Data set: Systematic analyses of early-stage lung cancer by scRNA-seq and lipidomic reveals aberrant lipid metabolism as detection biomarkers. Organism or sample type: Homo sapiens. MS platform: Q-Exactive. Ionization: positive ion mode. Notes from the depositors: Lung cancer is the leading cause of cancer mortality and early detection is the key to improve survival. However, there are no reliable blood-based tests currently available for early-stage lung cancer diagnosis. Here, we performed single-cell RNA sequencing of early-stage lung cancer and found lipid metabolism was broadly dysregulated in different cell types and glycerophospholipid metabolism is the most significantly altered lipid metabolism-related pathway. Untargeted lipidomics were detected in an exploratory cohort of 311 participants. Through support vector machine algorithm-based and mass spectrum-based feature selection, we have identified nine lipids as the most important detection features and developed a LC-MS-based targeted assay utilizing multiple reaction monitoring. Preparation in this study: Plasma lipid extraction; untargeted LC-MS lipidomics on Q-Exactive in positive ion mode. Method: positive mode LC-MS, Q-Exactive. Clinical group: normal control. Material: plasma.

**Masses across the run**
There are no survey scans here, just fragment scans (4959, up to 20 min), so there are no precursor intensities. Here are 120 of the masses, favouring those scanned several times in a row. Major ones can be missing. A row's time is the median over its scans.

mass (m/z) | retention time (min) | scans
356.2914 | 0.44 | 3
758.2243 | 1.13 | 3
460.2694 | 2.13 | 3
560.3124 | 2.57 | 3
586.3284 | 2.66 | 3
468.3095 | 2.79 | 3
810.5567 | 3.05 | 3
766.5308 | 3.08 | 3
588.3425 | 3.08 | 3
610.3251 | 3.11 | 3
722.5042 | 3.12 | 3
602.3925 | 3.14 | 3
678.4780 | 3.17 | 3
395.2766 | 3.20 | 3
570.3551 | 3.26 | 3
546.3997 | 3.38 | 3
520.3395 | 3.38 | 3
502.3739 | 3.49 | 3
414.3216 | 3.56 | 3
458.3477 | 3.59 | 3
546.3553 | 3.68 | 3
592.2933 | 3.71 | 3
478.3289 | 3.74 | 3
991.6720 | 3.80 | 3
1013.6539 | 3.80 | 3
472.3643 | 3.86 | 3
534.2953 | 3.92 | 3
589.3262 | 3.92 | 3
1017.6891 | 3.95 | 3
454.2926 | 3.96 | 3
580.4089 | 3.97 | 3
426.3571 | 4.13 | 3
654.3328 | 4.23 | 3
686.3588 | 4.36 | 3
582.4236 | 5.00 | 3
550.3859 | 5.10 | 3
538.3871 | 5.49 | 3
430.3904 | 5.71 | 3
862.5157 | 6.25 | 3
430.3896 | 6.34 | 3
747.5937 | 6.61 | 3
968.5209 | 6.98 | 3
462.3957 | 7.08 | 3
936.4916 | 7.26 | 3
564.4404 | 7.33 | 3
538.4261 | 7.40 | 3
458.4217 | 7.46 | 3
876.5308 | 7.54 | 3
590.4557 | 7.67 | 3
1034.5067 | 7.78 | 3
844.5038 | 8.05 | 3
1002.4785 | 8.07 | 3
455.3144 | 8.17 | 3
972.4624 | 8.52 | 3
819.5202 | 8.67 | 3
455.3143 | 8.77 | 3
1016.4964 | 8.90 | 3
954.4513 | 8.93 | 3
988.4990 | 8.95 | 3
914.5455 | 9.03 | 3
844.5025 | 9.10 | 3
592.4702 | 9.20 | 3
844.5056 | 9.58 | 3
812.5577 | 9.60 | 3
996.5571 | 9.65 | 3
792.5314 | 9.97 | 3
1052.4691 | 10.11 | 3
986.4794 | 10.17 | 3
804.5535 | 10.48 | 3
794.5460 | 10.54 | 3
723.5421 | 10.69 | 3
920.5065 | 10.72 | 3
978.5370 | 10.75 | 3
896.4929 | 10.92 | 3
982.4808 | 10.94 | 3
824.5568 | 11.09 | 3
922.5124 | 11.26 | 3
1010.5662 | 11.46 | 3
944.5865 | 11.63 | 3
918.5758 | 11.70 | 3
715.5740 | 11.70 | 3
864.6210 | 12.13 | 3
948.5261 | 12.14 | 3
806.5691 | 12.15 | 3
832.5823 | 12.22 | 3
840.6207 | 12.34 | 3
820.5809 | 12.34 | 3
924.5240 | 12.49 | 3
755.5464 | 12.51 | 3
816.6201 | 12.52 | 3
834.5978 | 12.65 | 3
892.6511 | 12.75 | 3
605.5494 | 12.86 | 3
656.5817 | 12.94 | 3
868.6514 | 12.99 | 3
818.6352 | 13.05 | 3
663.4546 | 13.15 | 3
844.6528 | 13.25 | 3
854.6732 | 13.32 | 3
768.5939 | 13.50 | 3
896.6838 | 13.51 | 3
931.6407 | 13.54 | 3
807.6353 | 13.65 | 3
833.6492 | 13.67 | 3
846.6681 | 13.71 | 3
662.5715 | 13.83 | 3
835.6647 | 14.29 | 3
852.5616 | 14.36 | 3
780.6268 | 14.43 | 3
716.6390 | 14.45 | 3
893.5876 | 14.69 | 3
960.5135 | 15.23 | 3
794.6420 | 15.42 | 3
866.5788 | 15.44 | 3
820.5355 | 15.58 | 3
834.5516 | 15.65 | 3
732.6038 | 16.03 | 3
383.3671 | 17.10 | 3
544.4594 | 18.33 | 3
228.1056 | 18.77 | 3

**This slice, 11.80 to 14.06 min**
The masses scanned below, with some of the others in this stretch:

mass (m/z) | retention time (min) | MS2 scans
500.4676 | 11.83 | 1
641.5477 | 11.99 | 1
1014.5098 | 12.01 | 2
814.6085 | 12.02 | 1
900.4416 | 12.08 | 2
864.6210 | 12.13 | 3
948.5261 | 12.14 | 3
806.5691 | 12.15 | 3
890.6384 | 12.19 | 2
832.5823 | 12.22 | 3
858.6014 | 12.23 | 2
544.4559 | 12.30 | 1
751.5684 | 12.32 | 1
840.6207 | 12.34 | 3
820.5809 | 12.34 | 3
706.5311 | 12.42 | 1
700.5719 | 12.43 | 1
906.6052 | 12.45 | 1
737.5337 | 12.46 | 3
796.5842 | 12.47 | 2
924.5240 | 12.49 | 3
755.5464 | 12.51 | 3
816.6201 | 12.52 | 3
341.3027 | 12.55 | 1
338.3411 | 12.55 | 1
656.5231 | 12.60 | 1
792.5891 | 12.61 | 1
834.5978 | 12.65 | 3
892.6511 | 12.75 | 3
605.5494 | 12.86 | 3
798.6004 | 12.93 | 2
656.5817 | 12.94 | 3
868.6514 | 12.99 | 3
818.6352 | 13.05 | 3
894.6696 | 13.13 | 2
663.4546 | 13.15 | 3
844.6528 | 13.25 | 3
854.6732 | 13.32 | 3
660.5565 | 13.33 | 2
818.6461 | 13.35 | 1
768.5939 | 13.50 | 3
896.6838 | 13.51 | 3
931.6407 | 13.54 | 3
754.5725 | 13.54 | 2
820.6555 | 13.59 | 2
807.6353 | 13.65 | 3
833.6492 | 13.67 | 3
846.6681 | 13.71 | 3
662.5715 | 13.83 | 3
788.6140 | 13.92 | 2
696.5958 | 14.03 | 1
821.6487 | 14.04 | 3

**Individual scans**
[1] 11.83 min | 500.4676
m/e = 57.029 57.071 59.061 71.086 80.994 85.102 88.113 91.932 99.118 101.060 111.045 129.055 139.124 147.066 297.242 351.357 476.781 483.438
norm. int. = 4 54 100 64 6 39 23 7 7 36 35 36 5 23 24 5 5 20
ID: Ion formula C30H62NO4+; adduct and structure open. (p = 0.94). Class: Fatty Acyls.
Peak formulas, by exact mass: 57.071 C4H9+; 71.086 C5H11+; 85.102 C6H13+; 99.118 C7H15+; 101.060 C5H9O2+; 111.045 C6H7O2+; 129.055 C6H9O3+; 147.066 C6H11O4+

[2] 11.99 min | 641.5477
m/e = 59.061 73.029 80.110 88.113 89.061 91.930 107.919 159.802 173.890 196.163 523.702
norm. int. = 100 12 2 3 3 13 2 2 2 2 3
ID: Ranked ion formulas (unconfirmed): C37H73N2O6+ 0.18. Low-mass fragments fit 73.029 C3H5O2+, 59.061 C2H7N2+.

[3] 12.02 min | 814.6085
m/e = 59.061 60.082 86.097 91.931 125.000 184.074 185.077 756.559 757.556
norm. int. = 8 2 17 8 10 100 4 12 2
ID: Low-mass fragments fit 86.097 C5H12N+, 59.061 C2H7N2+.

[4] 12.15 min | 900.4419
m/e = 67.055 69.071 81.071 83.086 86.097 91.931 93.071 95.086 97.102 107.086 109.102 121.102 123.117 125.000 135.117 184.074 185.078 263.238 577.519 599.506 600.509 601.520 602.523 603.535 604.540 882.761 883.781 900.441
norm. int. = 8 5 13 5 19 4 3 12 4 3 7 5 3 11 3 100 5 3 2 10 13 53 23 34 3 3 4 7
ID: Low-mass fragments fit 121.102 C9H13+, 109.102 C8H13+, 95.086 C7H11+, 86.097 C5H12N+, 83.086 C6H11+, 81.071 C6H9+, 67.055 C5H7+.

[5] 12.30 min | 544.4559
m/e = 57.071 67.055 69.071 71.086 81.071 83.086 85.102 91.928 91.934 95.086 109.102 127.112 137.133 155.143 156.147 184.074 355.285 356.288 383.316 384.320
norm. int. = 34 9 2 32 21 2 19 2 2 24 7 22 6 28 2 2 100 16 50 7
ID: Ion C31H62NO6+, likely [M+NH4]+ of C31H58O6; structure open. (p = 1.00). Class: Glycerolipids.
Peak formulas, by exact mass: 57.071 C4H9+; 67.055 C5H7+; 71.086 C5H11+; 81.071 C6H9+; 85.102 C6H13+; 95.086 C7H11+; 109.102 C8H13+; 127.112 C8H15O+; 137.133 C10H17+; 155.143 C10H19O+; 355.285 C21H39O4+; 383.316 C23H43O4+

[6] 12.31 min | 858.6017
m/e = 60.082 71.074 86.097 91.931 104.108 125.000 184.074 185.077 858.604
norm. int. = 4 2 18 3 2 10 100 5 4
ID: PC 42:8, C50H84NO8P, [M+H]+; phosphatidylcholine by its class-specific fragments.
Peak formulas, by exact mass: 86.097 C5H12N+; 125.000 C2H6O4P+; 858.604 C50H85NO8P+ precursor

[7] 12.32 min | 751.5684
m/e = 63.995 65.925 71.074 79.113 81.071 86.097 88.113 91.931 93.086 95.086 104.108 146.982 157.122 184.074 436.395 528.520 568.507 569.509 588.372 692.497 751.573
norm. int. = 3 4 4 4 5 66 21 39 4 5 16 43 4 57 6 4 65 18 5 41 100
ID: Ion C41H81N2NaO6P+, likely [M+Na]+ of C41H81N2O6P; structure open. (p = 0.94). Class: Sphingolipids.
Peak formulas, by exact mass: 81.071 C6H9+; 86.097 C5H12N+; 88.113 C5H14N+; 95.086 C7H11+; 104.108 C5H14NO+; 157.122 C9H17O2+; 528.520 C36H66NO+; 751.573 C41H81N2NaO6P+ precursor

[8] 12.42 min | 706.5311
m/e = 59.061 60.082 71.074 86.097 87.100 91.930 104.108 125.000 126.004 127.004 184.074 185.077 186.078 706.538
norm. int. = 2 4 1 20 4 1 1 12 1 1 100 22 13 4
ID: Ion C38H77NO8P+, likely [M+H]+ of C38H76NO8P; structure open. (p = 0.95).
Peak formulas, by exact mass: 86.097 C5H12N+; 125.000 C2H6O4P+; 706.538 C38H77NO8P+ precursor

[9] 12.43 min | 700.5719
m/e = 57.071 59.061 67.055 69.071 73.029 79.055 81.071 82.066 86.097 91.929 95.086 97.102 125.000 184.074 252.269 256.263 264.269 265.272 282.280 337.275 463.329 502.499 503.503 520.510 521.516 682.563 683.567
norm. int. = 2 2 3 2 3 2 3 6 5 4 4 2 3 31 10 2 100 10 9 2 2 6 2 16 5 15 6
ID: [M+H]+ of HexCer 18:1;O2/16:0, C40H77NO8 (rule-based lipid annotation).
Peak formulas, by exact mass: 82.066 C5H8N+; 252.269 C17H34N+; 264.269 C18H34N+; 282.280 C18H36NO+; 502.499 C34H64NO+; 520.510 C34H66NO2+; 682.563 C40H76NO7+ (loss of H2O)

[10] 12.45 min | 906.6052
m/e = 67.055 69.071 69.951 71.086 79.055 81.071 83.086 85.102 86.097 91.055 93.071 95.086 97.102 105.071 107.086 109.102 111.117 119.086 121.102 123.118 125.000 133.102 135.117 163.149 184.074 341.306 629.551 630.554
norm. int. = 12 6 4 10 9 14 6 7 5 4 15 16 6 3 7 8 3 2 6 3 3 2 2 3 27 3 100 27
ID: Lipid: PI 38:3 (C47H85O13P, [M+NH4]+).
Peak formulas, by exact mass: 67.055 C5H7+; 69.071 C5H9+; 71.086 C5H11+; 79.055 C6H7+; 81.071 C6H9+; 83.086 C6H11+; 85.102 C6H13+; 93.071 C7H9+; 95.086 C7H11+; 97.102 C7H13+; 107.086 C8H11+; 109.102 C8H13+; 121.102 C9H13+; 629.551 C41H73O4+

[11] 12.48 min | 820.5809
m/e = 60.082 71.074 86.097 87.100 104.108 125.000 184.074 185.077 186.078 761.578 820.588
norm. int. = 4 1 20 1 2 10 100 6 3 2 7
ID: Ion formula C47H83NO8P+; adduct and structure open. (p = 0.99).
Peak formulas, by exact mass: 86.097 C5H12N+; 125.000 C2H6O4P+; 820.588 C47H83NO8P+ precursor

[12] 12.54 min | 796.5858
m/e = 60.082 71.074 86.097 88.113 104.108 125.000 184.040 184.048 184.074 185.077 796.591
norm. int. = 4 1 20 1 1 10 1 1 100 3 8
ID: Ion formula C45H83NO8P+; adduct and structure open. (p = 0.94). Class: Glycerophospholipids.
Peak formulas, by exact mass: 60.082 C3H10N+; 86.097 C5H12N+; 125.000 C2H6O4P+; 796.591 C45H83NO8P+ precursor

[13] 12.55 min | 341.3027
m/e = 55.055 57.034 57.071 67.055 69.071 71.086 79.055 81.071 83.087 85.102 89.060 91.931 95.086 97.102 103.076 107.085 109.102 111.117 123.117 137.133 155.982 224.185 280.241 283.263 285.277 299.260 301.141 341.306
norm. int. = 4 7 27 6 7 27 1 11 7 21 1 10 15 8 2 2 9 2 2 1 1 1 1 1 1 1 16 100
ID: Lipid MG 18:0 (C21H42O4, [M+H-H2O]+); chains and positions are not fixed. (p = 0.90).
Peak formulas, by exact mass: 55.055 C4H7+; 57.034 C3H5O+; 57.071 C4H9+; 67.055 C5H7+; 69.071 C5H9+; 71.086 C5H11+; 81.071 C6H9+; 83.087 C6H11+; 85.102 C6H13+; 95.086 C7H11+; 97.102 C7H13+; 103.076 C5H11O2+; 107.085 C8H11+; 109.102 C8H13+; 111.117 C8H15+; 123.117 C9H15+; 137.133 C10H17+; 283.263 C18H35O2+ (loss of C3H6O); 299.260 C18H35O3+ (loss of C3H6); 341.306 C21H41O3+ precursor

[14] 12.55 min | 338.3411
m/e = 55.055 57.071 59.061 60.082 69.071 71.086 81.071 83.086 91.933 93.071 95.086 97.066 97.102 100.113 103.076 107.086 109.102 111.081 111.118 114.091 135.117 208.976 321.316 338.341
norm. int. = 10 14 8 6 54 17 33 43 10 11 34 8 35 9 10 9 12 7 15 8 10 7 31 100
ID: Level 3: C22H43NO | [M+H]+ | FA 22:1 amide or isomer.
Peak formulas, by exact mass: 55.055 C4H7+; 57.071 C4H9+; 69.071 C5H9+; 71.086 C5H11+; 81.071 C6H9+; 83.086 C6H11+; 93.071 C7H9+; 95.086 C7H11+; 97.102 C7H13+; 107.086 C8H11+; 109.102 C8H13+; 111.081 C7H11O+; 111.118 C8H15+; 135.117 C10H15+; 321.316 C22H41O+ (loss of NH3); 338.341 C22H44NO+ precursor

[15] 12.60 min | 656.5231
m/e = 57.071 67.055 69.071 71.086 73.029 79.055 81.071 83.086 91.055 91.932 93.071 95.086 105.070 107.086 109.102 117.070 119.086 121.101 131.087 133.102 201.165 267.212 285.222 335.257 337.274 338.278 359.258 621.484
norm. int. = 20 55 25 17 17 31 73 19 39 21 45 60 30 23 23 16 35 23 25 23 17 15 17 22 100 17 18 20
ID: Ion C41H70NO5+, likely [M+NH4]+ of C41H66O5; structure open. (p = 0.96). Class: Glycerolipids.
Peak formulas, by exact mass: 57.071 C4H9+; 67.055 C5H7+; 69.071 C5H9+; 71.086 C5H11+; 73.029 C3H5O2+; 79.055 C6H7+; 81.071 C6H9+; 83.086 C6H11+; 91.055 C7H7+; 93.071 C7H9+; 95.086 C7H11+; 105.070 C8H9+; 107.086 C8H11+; 109.102 C8H13+; 117.070 C9H9+; 119.086 C9H11+; 121.101 C9H13+; 131.087 C10H11+; 133.102 C10H13+; 201.165 C15H21+; 267.212 C20H27+; 285.222 C20H29O+; 337.274 C21H37O3+; 359.258 C23H35O3+

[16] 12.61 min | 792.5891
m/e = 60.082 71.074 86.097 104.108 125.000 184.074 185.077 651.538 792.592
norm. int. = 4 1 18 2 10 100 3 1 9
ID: Lipid: PC O-38:6 (C46H82NO7P, [M+H]+).
Peak formulas, by exact mass: 86.097 C5H12N+; 125.000 C2H6O4P+; 792.592 C46H83NO7P+ precursor

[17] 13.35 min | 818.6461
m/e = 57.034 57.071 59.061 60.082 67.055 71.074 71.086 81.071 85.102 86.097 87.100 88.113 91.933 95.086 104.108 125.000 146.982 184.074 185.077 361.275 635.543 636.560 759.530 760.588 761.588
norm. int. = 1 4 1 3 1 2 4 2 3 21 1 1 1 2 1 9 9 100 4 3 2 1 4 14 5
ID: Ion formula probably C47H90NNaO6P+. This ion alone may not settle the call. (p = 0.86).
Peak formulas, by exact mass: 71.086 C5H11+; 86.097 C5H12N+; 146.982 C2H5NaO4P+

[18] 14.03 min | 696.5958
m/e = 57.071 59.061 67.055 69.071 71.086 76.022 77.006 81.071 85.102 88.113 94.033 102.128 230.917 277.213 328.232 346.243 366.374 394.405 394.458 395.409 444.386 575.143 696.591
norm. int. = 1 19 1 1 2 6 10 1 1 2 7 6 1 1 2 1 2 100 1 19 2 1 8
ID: Low-mass fragments fit 102.128 C6H16N+, 59.061 C2H7N2+.

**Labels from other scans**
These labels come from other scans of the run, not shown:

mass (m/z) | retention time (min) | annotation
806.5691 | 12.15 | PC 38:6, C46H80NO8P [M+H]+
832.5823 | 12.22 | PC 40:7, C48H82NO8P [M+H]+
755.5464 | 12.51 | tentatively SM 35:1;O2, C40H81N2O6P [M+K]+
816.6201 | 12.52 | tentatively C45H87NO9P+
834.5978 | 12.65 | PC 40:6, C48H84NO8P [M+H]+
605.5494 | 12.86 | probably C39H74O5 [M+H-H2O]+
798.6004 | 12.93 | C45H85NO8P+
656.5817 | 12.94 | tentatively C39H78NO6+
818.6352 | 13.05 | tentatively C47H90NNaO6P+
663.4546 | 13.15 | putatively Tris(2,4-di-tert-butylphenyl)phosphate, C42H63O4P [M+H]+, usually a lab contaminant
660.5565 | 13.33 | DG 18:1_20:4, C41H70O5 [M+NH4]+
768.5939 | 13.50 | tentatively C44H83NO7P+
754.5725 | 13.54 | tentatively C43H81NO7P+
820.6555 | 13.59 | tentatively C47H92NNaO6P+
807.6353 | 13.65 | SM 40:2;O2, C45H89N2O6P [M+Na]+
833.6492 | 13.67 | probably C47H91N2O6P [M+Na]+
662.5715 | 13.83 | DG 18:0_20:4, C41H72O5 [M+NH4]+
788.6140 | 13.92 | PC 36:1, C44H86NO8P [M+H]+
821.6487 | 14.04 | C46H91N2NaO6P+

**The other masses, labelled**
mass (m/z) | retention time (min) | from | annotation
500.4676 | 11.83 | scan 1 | C30H62NO4+
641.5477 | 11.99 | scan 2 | unknown
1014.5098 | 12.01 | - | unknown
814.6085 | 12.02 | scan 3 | unknown
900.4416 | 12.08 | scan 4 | unknown
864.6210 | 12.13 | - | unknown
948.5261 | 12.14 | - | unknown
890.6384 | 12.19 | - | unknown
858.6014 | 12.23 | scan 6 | PC 42:8, C50H84NO8P [M+H]+
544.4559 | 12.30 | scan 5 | probably C31H58O6 [M+NH4]+
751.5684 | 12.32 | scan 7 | probably C41H81N2O6P [M+Na]+
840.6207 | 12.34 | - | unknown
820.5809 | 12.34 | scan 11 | C47H83NO8P+
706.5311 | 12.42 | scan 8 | probably C38H76NO8P [M+H]+
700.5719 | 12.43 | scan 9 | HexCer 18:1;O2/16:0, C40H77NO8 [M+H]+
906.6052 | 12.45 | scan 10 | PI 38:3, C47H85O13P [M+NH4]+
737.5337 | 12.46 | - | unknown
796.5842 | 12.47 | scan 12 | C45H83NO8P+
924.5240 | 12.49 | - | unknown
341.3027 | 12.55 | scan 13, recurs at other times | MG 18:0, C21H42O4 [M+H-H2O]+ (perhaps background, or a peak's tail)
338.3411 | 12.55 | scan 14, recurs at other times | tentatively FA 22:1 amide or an isomer, C22H43NO [M+H]+, usually a lab contaminant (perhaps background, or a peak's tail)
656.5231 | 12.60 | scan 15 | probably C41H66O5 [M+NH4]+
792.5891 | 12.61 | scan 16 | PC O-38:6, C46H82NO7P [M+H]+
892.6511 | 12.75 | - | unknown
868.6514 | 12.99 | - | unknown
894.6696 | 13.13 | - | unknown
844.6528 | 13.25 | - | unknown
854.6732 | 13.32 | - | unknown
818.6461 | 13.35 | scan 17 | tentatively C47H90NNaO6P+
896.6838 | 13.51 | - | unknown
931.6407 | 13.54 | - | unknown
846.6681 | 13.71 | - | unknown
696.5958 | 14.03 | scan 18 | unknown